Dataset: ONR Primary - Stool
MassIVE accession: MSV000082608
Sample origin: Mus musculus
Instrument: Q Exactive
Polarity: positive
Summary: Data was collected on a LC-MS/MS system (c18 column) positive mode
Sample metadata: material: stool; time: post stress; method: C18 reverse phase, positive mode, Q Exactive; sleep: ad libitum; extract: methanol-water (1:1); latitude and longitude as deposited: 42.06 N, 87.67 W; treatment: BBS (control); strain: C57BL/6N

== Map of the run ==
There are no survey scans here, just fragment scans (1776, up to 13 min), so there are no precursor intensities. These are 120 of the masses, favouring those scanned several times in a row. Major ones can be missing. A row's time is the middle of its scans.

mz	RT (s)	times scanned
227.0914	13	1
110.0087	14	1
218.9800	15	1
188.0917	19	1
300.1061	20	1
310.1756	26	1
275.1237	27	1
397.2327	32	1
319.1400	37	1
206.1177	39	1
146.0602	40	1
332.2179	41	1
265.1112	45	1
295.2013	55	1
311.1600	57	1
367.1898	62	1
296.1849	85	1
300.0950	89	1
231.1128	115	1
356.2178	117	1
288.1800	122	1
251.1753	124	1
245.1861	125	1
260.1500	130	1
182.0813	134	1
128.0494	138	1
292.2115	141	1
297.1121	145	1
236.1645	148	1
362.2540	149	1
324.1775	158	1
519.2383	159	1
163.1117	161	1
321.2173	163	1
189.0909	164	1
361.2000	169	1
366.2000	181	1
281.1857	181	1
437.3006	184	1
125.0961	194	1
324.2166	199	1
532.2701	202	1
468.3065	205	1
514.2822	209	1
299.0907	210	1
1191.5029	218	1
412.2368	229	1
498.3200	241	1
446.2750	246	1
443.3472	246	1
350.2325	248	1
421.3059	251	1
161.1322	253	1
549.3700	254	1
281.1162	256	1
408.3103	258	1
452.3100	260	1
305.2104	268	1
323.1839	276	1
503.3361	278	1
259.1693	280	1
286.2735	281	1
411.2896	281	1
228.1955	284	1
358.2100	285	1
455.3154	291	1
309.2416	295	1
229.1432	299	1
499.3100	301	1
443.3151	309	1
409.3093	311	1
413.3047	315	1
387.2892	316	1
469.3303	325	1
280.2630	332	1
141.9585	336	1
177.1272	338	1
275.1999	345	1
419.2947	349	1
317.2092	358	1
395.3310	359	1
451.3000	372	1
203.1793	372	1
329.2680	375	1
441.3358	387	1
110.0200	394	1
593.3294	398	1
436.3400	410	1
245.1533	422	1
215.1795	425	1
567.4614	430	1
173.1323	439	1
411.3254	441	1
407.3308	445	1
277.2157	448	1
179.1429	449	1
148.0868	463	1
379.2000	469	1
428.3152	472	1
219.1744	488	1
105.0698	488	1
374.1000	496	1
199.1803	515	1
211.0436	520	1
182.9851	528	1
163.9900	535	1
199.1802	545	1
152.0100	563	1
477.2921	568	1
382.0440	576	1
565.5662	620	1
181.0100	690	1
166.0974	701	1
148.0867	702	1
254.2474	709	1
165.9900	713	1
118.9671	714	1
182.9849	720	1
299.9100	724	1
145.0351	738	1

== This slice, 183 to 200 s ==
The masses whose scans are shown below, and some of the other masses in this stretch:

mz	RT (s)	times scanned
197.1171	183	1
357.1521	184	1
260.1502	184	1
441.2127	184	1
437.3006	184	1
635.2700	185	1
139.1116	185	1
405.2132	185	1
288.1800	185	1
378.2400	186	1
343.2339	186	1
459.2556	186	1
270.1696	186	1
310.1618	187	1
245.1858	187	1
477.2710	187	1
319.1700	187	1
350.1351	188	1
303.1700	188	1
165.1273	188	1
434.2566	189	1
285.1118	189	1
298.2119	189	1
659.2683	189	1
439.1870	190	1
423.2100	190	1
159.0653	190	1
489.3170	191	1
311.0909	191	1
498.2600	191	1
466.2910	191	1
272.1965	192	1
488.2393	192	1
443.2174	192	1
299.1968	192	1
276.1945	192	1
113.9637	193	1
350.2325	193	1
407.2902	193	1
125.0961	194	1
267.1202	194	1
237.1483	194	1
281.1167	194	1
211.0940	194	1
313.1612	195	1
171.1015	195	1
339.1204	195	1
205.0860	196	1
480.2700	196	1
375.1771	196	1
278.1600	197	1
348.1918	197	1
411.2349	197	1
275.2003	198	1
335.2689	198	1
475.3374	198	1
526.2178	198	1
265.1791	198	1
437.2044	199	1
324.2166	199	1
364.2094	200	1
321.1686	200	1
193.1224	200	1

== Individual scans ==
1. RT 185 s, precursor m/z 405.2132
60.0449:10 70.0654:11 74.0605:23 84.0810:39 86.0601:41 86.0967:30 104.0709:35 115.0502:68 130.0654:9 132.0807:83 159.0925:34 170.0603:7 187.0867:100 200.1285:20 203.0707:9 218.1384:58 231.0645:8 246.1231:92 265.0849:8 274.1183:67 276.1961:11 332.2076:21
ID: Tentatively CCC(C)C(NC(=O)C(Cc1c[nH]c2ccccc12)NC(=O)C(N)CO)C(=O)O or a related isomer (C20H28N4O5, [M+H]+). Likely class: Carboxylic acids and derivatives.
Structure candidates for C20H28N4O5 [M+H]+, most likely first:
CCC(C)C(NC(=O)C(Cc1c[nH]c2ccccc12)NC(=O)C(N)CO)C(=O)O (0.09)
CC(C)CC(NC(=O)C(Cc1c[nH]c2ccccc12)NC(=O)C(N)CO)C(=O)O (0.06)
something else (0.85)
Annotated peaks:
60.0449 = C2H6NO+
70.0654 = C4H8N+
74.0605 = C3H8NO+
84.0810 = C5H10N+
86.0601 = C4H8NO+
86.0967 = C5H12N+
104.0709 = C4H10NO2+
115.0502 = C4H7N2O2+
130.0654 = C9H8N+
132.0807 = C9H10N+
159.0925 = C10H11N2+
170.0603 = C11H8NO+
187.0867 = C11H11N2O+
200.1285 = C10H18NO3+
203.0707 = C12H11O3+
218.1384 = C10H20NO4+
231.0645 = C13H11O4+
246.1231 = C13H16N3O2+
265.0849 = C17H13O3+
274.1183 = C14H16N3O3+
276.1961 = C17H26NO2+

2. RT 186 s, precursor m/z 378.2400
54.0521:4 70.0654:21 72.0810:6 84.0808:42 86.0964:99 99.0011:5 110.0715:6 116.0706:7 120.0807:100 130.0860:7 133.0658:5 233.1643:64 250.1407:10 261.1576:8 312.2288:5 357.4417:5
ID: Tentatively Ile-Phe-Val, CCC(C)C(N)C(=O)NC(Cc1ccccc1)C(=O)NC(C(=O)O)C(C)C or a related isomer (C20H31N3O4, [M+H]+).
Annotated peaks:
70.0654 = C4H8N+
72.0810 = C4H10N+
84.0808 = C5H10N+
86.0964 = C5H12N+
110.0715 = C5H8N3+
116.0706 = C5H10NO2+
120.0807 = C8H10N+
130.0860 = C6H12NO2+
233.1643 = C14H21N2O+
312.2288 = C16H30N3O3+ loss of C4H2O

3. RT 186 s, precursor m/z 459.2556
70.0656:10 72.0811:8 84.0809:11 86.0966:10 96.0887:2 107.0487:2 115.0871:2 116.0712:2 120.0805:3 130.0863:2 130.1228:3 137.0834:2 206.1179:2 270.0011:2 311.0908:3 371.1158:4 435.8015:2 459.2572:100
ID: Tentative composition C28H32FN4O+. A better scan would help confirm this.
Structure candidates for C28H31FN4O [M+H]+, most likely first:
CCC(c1nc2ccc(C#CC3CN(C4CCC4)C3)cc2n1-c1c(F)cccc1C=O)N(C)C (0.19)
something else (0.81)
Annotated peaks:
70.0656 = C4H8N+
72.0811 = C4H10N+
84.0809 = C5H10N+
86.0966 = C5H12N+
107.0487 = C7H7O+
115.0871 = C5H11N2O+
120.0805 = C8H10N+
130.1228 = C7H16NO+
459.2572 = C28H32FN4O+ precursor

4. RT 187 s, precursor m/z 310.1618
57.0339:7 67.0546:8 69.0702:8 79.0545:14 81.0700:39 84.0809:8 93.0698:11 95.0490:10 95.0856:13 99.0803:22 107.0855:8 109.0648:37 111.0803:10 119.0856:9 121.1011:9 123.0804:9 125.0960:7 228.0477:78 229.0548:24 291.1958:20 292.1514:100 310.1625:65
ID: Likely formula C14H25NO5 ([M+Na]+, ion C14H25NNaO5+). This ion alone may not settle the call.
Annotated peaks:
57.0339 = C3H5O+
67.0546 = C5H7+
69.0702 = C5H9+
79.0545 = C6H7+
81.0700 = C6H9+
84.0809 = C5H10N+
93.0698 = C7H9+
95.0490 = C6H7O+
95.0856 = C7H11+
99.0803 = C6H11O+
107.0855 = C8H11+
109.0648 = C7H9O+
111.0803 = C7H11O+
119.0856 = C9H11+
121.1011 = C9H13+
123.0804 = C8H11O+
125.0960 = C8H13O+
292.1514 = C14H23NNaO4+ loss of H2O
310.1625 = C14H25NNaO5+ precursor

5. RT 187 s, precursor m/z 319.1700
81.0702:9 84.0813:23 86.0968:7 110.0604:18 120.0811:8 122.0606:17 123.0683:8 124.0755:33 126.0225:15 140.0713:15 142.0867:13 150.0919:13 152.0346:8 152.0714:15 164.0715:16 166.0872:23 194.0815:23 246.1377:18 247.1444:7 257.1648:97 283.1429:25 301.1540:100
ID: Low-mass fragments fit 142.0867 C7H12NO2+, 124.0755 C7H10NO+, 120.0811 C8H10N+, 110.0604 C6H8NO+, 86.0968 C5H12N+, 84.0813 C5H10N+, 81.0702 C6H9+.

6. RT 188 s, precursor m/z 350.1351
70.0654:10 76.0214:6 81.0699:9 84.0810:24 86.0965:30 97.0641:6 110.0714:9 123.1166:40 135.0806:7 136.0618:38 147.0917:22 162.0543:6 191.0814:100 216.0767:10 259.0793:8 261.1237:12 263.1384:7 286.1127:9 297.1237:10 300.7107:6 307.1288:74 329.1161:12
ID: Tentative composition C16H20N3O6+. A better scan would help confirm this.
Annotated peaks:
70.0654 = C4H8N+
81.0699 = C6H9+
84.0810 = C5H10N+
86.0965 = C5H12N+
97.0641 = C6H9O+
110.0714 = C5H8N3+
123.1166 = C9H15+
135.0806 = C9H11O+
147.0917 = C9H11N2+
162.0543 = C9H8NO2+
191.0814 = C10H11N2O2+
216.0767 = C11H10N3O2+
261.1237 = C14H17N2O3+ loss of C2H3NO3
263.1384 = C14H19N2O3+ loss of C2HNO3
307.1288 = C15H19N2O5+ loss of HNCO

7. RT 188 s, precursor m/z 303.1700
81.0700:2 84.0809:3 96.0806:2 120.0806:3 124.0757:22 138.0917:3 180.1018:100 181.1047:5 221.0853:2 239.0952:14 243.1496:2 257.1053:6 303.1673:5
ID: Tentative composition C17H23N2O3+.
Annotated peaks:
124.0757 = C7H10NO+
180.1018 = C10H14NO2+
303.1673 = C17H23N2O3+ precursor

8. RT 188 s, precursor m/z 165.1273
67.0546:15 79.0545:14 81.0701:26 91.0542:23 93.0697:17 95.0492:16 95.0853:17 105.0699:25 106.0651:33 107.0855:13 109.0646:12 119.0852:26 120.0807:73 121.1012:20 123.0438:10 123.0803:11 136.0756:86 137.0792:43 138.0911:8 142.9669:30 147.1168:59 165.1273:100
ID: Mass differences fit H2O to 147.1168, C3H6 to 123.0803, C2H6O to 119.0852, C4H8 to 109.0646. Low-mass fragments fit 147.1168 C11H15+, 123.0803 C8H11O+, 121.1012 C9H13+, 120.0807 C8H10N+, 119.0852 C9H11+, 109.0646 C7H9O+, 107.0855 C8H11+, 106.0651 C7H8N+, 105.0699 C8H9+, 95.0853 C7H11+, 95.0492 C6H7O+, 93.0697 C7H9+, 91.0542 C7H7+, 81.0701 C6H9+, 79.0545 C6H7+, 67.0546 C5H7+.

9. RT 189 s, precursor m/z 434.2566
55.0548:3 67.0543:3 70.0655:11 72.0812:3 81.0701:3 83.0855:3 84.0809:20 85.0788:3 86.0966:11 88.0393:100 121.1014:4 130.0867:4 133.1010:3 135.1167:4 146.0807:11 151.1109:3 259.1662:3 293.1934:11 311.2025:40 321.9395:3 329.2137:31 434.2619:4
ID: Ranked ion formulas (unconfirmed): C21H40NO6S+, score 0.80. The first would be C21H39NO6S as [M+H]+. Assuming C21H40NO6S+: assigned product ions: 329.2137 C18H33O3S+, 311.2025 C18H31O2S+, 293.1934 C18H29OS+, 146.0807 C6H12NO3+, 130.0867 C6H12NO2+, 88.0393 C3H6NO2+, 86.0966 C5H12N+, 84.0809 C5H10N+, 70.0655 C4H8N+.

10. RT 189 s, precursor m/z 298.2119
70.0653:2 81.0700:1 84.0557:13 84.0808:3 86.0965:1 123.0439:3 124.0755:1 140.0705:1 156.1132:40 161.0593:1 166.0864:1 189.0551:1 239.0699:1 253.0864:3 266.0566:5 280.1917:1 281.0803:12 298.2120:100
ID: Tentatively CC(C)=CCCC(C(=O)O)C1CN(CCCCO)C(N)=N1 (C15H27N3O3, [M+H]+).
Structure candidates for C15H27N3O3 [M+H]+, most likely first:
CC(C)=CCCC(C(=O)O)C1CN(CCCCO)C(N)=N1 (0.53)
something else (0.47)
Annotated peaks:
70.0653 = C4H8N+
84.0557 = C3H6N3+
84.0808 = C5H10N+
123.0439 = C7H7O2+
156.1132 = C7H14N3O+
298.2120 = C15H28N3O3+ precursor

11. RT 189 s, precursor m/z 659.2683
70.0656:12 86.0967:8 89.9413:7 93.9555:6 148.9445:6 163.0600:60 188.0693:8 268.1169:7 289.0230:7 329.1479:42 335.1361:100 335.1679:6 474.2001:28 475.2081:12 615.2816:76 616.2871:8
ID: Tentative composition C33H40N4NaO9+. Likely class: Tetrapyrroles and derivatives.
Annotated peaks:
70.0656 = C4H8N+
86.0967 = C5H12N+
163.0600 = C6H11O5+
268.1169 = C13H18NO5+
329.1479 = C16H22N2NaO4+
474.2001 = C25H29N3NaO5+

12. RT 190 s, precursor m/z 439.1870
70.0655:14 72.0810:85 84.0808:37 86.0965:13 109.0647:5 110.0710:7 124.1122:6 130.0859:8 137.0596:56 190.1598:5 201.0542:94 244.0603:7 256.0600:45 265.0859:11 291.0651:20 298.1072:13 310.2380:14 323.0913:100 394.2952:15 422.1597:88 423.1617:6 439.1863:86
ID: Likely formula C24H26N2O6 ([M+H]+, ion C24H27N2O6+).
Annotated peaks:
70.0655 = C4H8N+
72.0810 = C4H10N+
84.0808 = C5H10N+
86.0965 = C5H12N+
109.0647 = C7H9O+
124.1122 = C8H14N+
130.0859 = C6H12NO2+
137.0596 = C8H9O2+
190.1598 = C13H20N+
201.0542 = C12H9O3+
244.0603 = C13H10NO4+
256.0600 = C14H10NO4+
265.0859 = C17H13O3+
291.0651 = C18H11O4+
298.1072 = C17H16NO4+
323.0913 = C19H15O5+
422.1597 = C24H24NO6+ loss of NH3
439.1863 = C24H27N2O6+ precursor

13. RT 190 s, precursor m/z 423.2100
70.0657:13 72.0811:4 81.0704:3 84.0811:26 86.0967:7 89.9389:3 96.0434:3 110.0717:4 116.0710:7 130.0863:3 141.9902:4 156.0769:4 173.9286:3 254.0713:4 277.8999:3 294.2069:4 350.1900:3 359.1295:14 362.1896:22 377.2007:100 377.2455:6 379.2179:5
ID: Low-mass fragments fit 116.0710 C5H10NO2+, 86.0967 C5H12N+, 84.0811 C5H10N+, 70.0657 C4H8N+.

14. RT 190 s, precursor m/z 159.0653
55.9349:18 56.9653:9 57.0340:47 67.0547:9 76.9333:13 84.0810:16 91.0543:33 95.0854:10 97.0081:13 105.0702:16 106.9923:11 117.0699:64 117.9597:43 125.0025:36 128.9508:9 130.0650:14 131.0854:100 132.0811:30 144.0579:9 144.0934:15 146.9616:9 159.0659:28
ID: Low-mass fragments fit 105.0702 C8H9+, 91.0543 C7H7+, 67.0547 C5H7+, 57.0340 C3H5O+.

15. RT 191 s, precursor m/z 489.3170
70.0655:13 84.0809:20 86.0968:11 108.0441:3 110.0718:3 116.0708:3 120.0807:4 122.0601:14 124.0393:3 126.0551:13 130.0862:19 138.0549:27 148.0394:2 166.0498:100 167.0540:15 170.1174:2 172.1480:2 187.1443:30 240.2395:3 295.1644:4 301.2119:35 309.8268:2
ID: Low-mass fragments fit 138.0549 C7H8NO2+, 130.0862 C6H12NO2+, 126.0551 C6H8NO2+, 122.0601 C7H8NO+, 86.0968 C5H12N+, 84.0809 C5H10N+, 70.0655 C4H8N+.

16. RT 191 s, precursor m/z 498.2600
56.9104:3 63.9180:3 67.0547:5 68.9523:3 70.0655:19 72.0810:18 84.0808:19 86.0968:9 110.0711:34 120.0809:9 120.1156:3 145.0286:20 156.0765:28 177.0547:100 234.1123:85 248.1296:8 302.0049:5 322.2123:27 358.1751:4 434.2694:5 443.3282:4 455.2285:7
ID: Low-mass fragments fit 156.0765 C6H10N3O2+, 120.0809 C8H10N+, 110.0711 C5H8N3+, 86.0968 C5H12N+, 84.0808 C5H10N+, 72.0810 C4H10N+, 70.0655 C4H8N+. Ranked ion formulas (unconfirmed): C27H36N3O6+, score 0.11. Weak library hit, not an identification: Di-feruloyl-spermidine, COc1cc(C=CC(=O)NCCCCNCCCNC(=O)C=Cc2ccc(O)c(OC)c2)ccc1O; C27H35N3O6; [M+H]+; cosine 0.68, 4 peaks.

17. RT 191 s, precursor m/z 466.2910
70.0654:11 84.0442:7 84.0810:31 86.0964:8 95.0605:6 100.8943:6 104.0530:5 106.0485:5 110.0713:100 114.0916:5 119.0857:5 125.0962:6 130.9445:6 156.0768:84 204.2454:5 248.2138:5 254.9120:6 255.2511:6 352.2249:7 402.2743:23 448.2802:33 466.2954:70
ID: Mass differences fit H2O to 448.2802, CH2O2 + H2O to 402.2743. Ranked ion formulas (unconfirmed): C24H40N3O6+, score 0.86. The first would be C24H39N3O6 as [M+H]+. Assuming C24H40N3O6+: peaks explained: 448.2802 C24H38N3O5+, 402.2743 C23H36N3O3+, 156.0768 C6H10N3O2+, 125.0962 C8H13O+, 119.0857 C9H11+, 114.0916 C6H12NO+, 110.0713 C5H8N3+, 95.0605 C5H7N2+, 86.0964 C5H12N+, 84.0810 C5H10N+, 84.0442 C4H6NO+, 70.0654 C4H8N+.

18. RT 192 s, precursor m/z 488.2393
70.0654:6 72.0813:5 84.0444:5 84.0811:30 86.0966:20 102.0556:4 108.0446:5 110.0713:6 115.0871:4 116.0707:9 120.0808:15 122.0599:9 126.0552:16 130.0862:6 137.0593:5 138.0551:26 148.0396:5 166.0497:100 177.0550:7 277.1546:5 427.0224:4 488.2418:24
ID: Low-mass fragments fit 138.0551 C7H8NO2+, 130.0862 C6H12NO2+, 126.0552 C6H8NO2+, 122.0599 C7H8NO+, 120.0808 C8H10N+, 116.0707 C5H10NO2+, 110.0713 C5H8N3+, 108.0446 C6H6NO+, 86.0966 C5H12N+, 84.0811 C5H10N+, 84.0444 C4H6NO+, 72.0813 C4H10N+, 70.0654 C4H8N+.

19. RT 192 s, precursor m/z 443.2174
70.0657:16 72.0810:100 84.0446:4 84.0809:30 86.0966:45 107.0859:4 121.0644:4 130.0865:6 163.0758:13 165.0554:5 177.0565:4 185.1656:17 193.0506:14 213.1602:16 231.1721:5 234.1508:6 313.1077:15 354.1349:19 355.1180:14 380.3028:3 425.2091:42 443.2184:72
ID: Tentative composition C24H31N2O6+.
Annotated peaks:
70.0657 = C4H8N+
72.0810 = C4H10N+
84.0809 = C5H10N+
86.0966 = C5H12N+
130.0865 = C6H12NO2+
163.0758 = C10H11O2+
165.0554 = C9H9O3+
185.1656 = C10H21N2O+
213.1602 = C11H21N2O2+
313.1077 = C18H17O5+
354.1349 = C20H20NO5+ loss of C4H11NO
355.1180 = C20H19O6+ loss of C4H12N2
443.2184 = C24H31N2O6+ precursor

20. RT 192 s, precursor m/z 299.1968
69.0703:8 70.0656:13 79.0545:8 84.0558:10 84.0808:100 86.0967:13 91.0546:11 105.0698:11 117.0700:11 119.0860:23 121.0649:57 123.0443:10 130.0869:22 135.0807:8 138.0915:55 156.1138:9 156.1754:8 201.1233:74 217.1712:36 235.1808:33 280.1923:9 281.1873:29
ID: Tentative composition C15H27N2O4+.
Annotated peaks:
69.0703 = C5H9+
70.0656 = C4H8N+
79.0545 = C6H7+
84.0808 = C5H10N+
86.0967 = C5H12N+
91.0546 = C7H7+
105.0698 = C8H9+
117.0700 = C9H9+
119.0860 = C9H11+
121.0649 = C8H9O+
123.0443 = C7H7O2+
130.0869 = C6H12NO2+
135.0807 = C9H11O+
138.0915 = C8H12NO+
156.1754 = C10H22N+
201.1233 = C9H17N2O3+ loss of C6H10O
235.1808 = C14H23N2O+ loss of CH2O2 + H2O

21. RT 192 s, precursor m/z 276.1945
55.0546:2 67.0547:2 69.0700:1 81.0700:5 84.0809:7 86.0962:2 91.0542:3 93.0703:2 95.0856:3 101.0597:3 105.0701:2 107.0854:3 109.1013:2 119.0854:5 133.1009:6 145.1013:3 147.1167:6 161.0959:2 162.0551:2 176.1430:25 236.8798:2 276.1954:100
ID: Likely formula C17H25NO2 ([M+H]+, ion C17H26NO2+). A better scan would help confirm this.
Structure candidates for C17H25NO2 [M+H]+, most likely first:
tert-butyl 2-benzylpiperidine-1-carboxylate, CC(C)(C)OC(=O)N1CCCCC1Cc1ccccc1 (0.10)
tert-butyl 5-butyl-1,3-dihydroisoindole-2-carboxylate, CCCCc1ccc2c(c1)CN(C(=O)OC(C)(C)C)C2 (0.05)
something else (0.85)
Annotated peaks:
55.0546 = C4H7+
67.0547 = C5H7+
69.0700 = C5H9+
81.0700 = C6H9+
84.0809 = C5H10N+
86.0962 = C5H12N+
91.0542 = C7H7+
93.0703 = C7H9+
95.0856 = C7H11+
101.0597 = C5H9O2+
105.0701 = C8H9+
107.0854 = C8H11+
109.1013 = C8H13+
119.0854 = C9H11+
133.1009 = C10H13+
145.1013 = C11H13+
147.1167 = C11H15+
161.0959 = C11H13O+
162.0551 = C9H8NO2+
176.1430 = C12H18N+
276.1954 = C17H26NO2+ precursor

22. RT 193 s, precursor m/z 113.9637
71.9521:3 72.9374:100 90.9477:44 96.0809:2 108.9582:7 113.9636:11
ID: Likely iron adduct ion: FeC2H4NO+.

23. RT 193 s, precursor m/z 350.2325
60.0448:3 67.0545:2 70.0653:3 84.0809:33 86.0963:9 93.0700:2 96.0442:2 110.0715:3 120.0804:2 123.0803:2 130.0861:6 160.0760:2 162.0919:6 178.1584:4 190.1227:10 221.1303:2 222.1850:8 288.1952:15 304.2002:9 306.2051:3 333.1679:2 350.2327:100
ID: Tentative composition C20H32NO4+.
Annotated peaks:
60.0448 = C2H6NO+
67.0545 = C5H7+
70.0653 = C4H8N+
84.0809 = C5H10N+
86.0963 = C5H12N+
93.0700 = C7H9+
96.0442 = C5H6NO+
120.0804 = C8H10N+
123.0803 = C8H11O+
130.0861 = C6H12NO2+
160.0760 = C10H10NO+
162.0919 = C10H12NO+
178.1584 = C12H20N+
190.1227 = C12H16NO+
222.1850 = C14H24NO+
288.1952 = C18H26NO2+ loss of C2H6O2
350.2327 = C20H32NO4+ precursor

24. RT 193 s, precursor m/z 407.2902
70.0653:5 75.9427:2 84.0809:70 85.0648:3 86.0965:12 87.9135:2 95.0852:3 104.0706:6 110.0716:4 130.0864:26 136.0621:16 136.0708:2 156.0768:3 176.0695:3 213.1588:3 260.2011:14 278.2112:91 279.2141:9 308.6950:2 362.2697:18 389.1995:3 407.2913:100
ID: Mass differences fit CH3NO to 362.2697. Ranked ion formulas (unconfirmed): C23H39N2O4+, score 0.73. The first would be C23H38N2O4 as [M+H]+. Assuming C23H39N2O4+: peaks explained: 362.2697 C22H36NO3+, 278.2112 C17H28NO2+, 260.2011 C17H26NO+, 130.0864 C6H12NO2+, 104.0706 C4H10NO2+, 86.0965 C5H12N+, 84.0809 C5H10N+, 70.0653 C4H8N+.

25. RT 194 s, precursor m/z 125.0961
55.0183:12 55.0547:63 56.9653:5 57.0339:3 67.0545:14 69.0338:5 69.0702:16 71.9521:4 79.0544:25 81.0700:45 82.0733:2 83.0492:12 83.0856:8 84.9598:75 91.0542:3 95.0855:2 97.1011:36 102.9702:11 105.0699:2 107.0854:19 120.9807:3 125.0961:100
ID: Likely formula C8H12O ([M+H]+, ion C8H13O+).
Annotated peaks:
55.0183 = C3H3O+ loss of C5H10
55.0547 = C4H7+ loss of C4H6O
57.0339 = C3H5O+ loss of C5H8
67.0545 = C5H7+ loss of C3H6O
69.0338 = C4H5O+ loss of C4H8
69.0702 = C5H9+ loss of C3H4O
79.0544 = C6H7+ loss of C2H6O
81.0700 = C6H9+ loss of C2H4O
83.0492 = C5H7O+ loss of C3H6
83.0856 = C6H11+ loss of C2H2O
91.0542 = C7H7+
97.1011 = C7H13+ loss of CO
107.0854 = C8H11+ loss of H2O
125.0961 = C8H13O+ precursor

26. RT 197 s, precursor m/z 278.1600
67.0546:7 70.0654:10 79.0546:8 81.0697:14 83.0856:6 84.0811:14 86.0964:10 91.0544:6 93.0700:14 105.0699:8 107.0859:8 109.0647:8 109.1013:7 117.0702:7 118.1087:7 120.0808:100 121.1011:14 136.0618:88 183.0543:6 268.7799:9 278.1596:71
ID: Tentative composition C12H24NO6+. This ion alone may not settle the call.
Annotated peaks:
67.0546 = C5H7+
79.0546 = C6H7+
81.0697 = C6H9+
83.0856 = C6H11+
91.0544 = C7H7+
93.0700 = C7H9+
105.0699 = C8H9+
107.0859 = C8H11+
109.0647 = C7H9O+
109.1013 = C8H13+
117.0702 = C9H9+
121.1011 = C9H13+
278.1596 = C12H24NO6+ precursor

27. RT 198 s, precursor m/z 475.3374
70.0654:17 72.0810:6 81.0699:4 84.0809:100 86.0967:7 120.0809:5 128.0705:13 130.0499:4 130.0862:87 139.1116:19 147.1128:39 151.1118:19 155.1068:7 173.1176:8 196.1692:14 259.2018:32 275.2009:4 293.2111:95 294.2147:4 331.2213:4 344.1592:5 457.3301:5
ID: C24H47N2O7+ fits the precursor's mass; [M+H]+ of C24H46N2O7. Structure not assigned.
Annotated peaks:
70.0654 = C4H8N+
72.0810 = C4H10N+
81.0699 = C6H9+
84.0809 = C5H10N+
86.0967 = C5H12N+
120.0809 = C8H10N+
128.0705 = C6H10NO2+
130.0499 = C5H8NO3+
130.0862 = C6H12NO2+
139.1116 = C9H15O+
147.1128 = C6H15N2O2+
151.1118 = C10H15O+
155.1068 = C9H15O2+
173.1176 = C9H17O3+
196.1692 = C12H22NO+
259.2018 = C13H27N2O3+
331.2213 = C16H31N2O5+

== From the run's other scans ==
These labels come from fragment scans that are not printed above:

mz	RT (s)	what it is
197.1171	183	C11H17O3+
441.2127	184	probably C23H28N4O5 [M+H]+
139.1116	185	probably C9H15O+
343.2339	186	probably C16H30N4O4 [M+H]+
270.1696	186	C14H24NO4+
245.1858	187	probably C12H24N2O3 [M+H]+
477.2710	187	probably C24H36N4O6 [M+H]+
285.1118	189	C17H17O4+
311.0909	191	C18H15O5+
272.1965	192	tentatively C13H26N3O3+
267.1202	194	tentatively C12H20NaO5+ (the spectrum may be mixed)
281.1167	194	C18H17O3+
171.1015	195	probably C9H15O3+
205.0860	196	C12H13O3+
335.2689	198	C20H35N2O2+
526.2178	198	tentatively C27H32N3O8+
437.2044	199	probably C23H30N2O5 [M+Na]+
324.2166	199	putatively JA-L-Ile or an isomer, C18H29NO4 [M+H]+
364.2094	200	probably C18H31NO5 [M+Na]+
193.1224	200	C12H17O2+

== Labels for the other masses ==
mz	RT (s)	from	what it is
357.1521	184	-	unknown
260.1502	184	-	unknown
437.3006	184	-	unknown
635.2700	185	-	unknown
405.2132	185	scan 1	tentatively CCC(C)C(NC(=O)C(Cc1c[nH]c2ccccc12)NC(=O)C(N)CO)C(=O)O or an isomer, C20H28N4O5 [M+H]+
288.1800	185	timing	probably [M+H]+ of the molecule that gives 310.1618 (C14H25NO5)
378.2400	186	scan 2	tentatively Ile-Phe-Val or an isomer, C20H31N3O4 [M+H]+
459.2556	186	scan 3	tentatively C28H32FN4O+
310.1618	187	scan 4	probably C14H25NO5 [M+Na]+
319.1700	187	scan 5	unknown
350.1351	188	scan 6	tentatively C16H20N3O6+
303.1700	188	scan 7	tentatively C17H23N2O3+
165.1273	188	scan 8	unknown
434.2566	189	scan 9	unknown
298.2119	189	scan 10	tentatively CC(C)=CCCC(C(=O)O)C1CN(CCCCO)C(N)=N1, C15H27N3O3 [M+H]+
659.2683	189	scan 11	tentatively C33H40N4NaO9+
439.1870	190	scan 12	probably C24H26N2O6 [M+H]+
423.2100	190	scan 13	unknown
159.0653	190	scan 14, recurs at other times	unknown (perhaps background, or a peak's tail)
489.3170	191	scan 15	unknown
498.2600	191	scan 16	unknown
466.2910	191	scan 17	unknown
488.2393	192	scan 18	unknown
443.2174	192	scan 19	tentatively C24H31N2O6+
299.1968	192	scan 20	tentatively C15H27N2O4+
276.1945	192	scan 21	probably C17H25NO2 [M+H]+
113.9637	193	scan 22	probably an iron adduct ion
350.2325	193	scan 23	tentatively C20H32NO4+
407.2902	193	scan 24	unknown
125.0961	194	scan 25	probably C8H12O [M+H]+
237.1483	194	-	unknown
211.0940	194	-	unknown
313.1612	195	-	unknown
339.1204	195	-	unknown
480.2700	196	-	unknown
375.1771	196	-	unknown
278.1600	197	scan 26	tentatively C12H24NO6+
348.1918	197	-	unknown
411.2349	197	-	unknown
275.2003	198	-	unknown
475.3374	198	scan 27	probably C24H46N2O7 [M+H]+
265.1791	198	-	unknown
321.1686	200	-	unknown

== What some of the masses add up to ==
- At 187 s, 2 masses probably come from one molecule, C14H25NO5: 310.1618 [M+Na]+ and 288.1800 [M+H]+.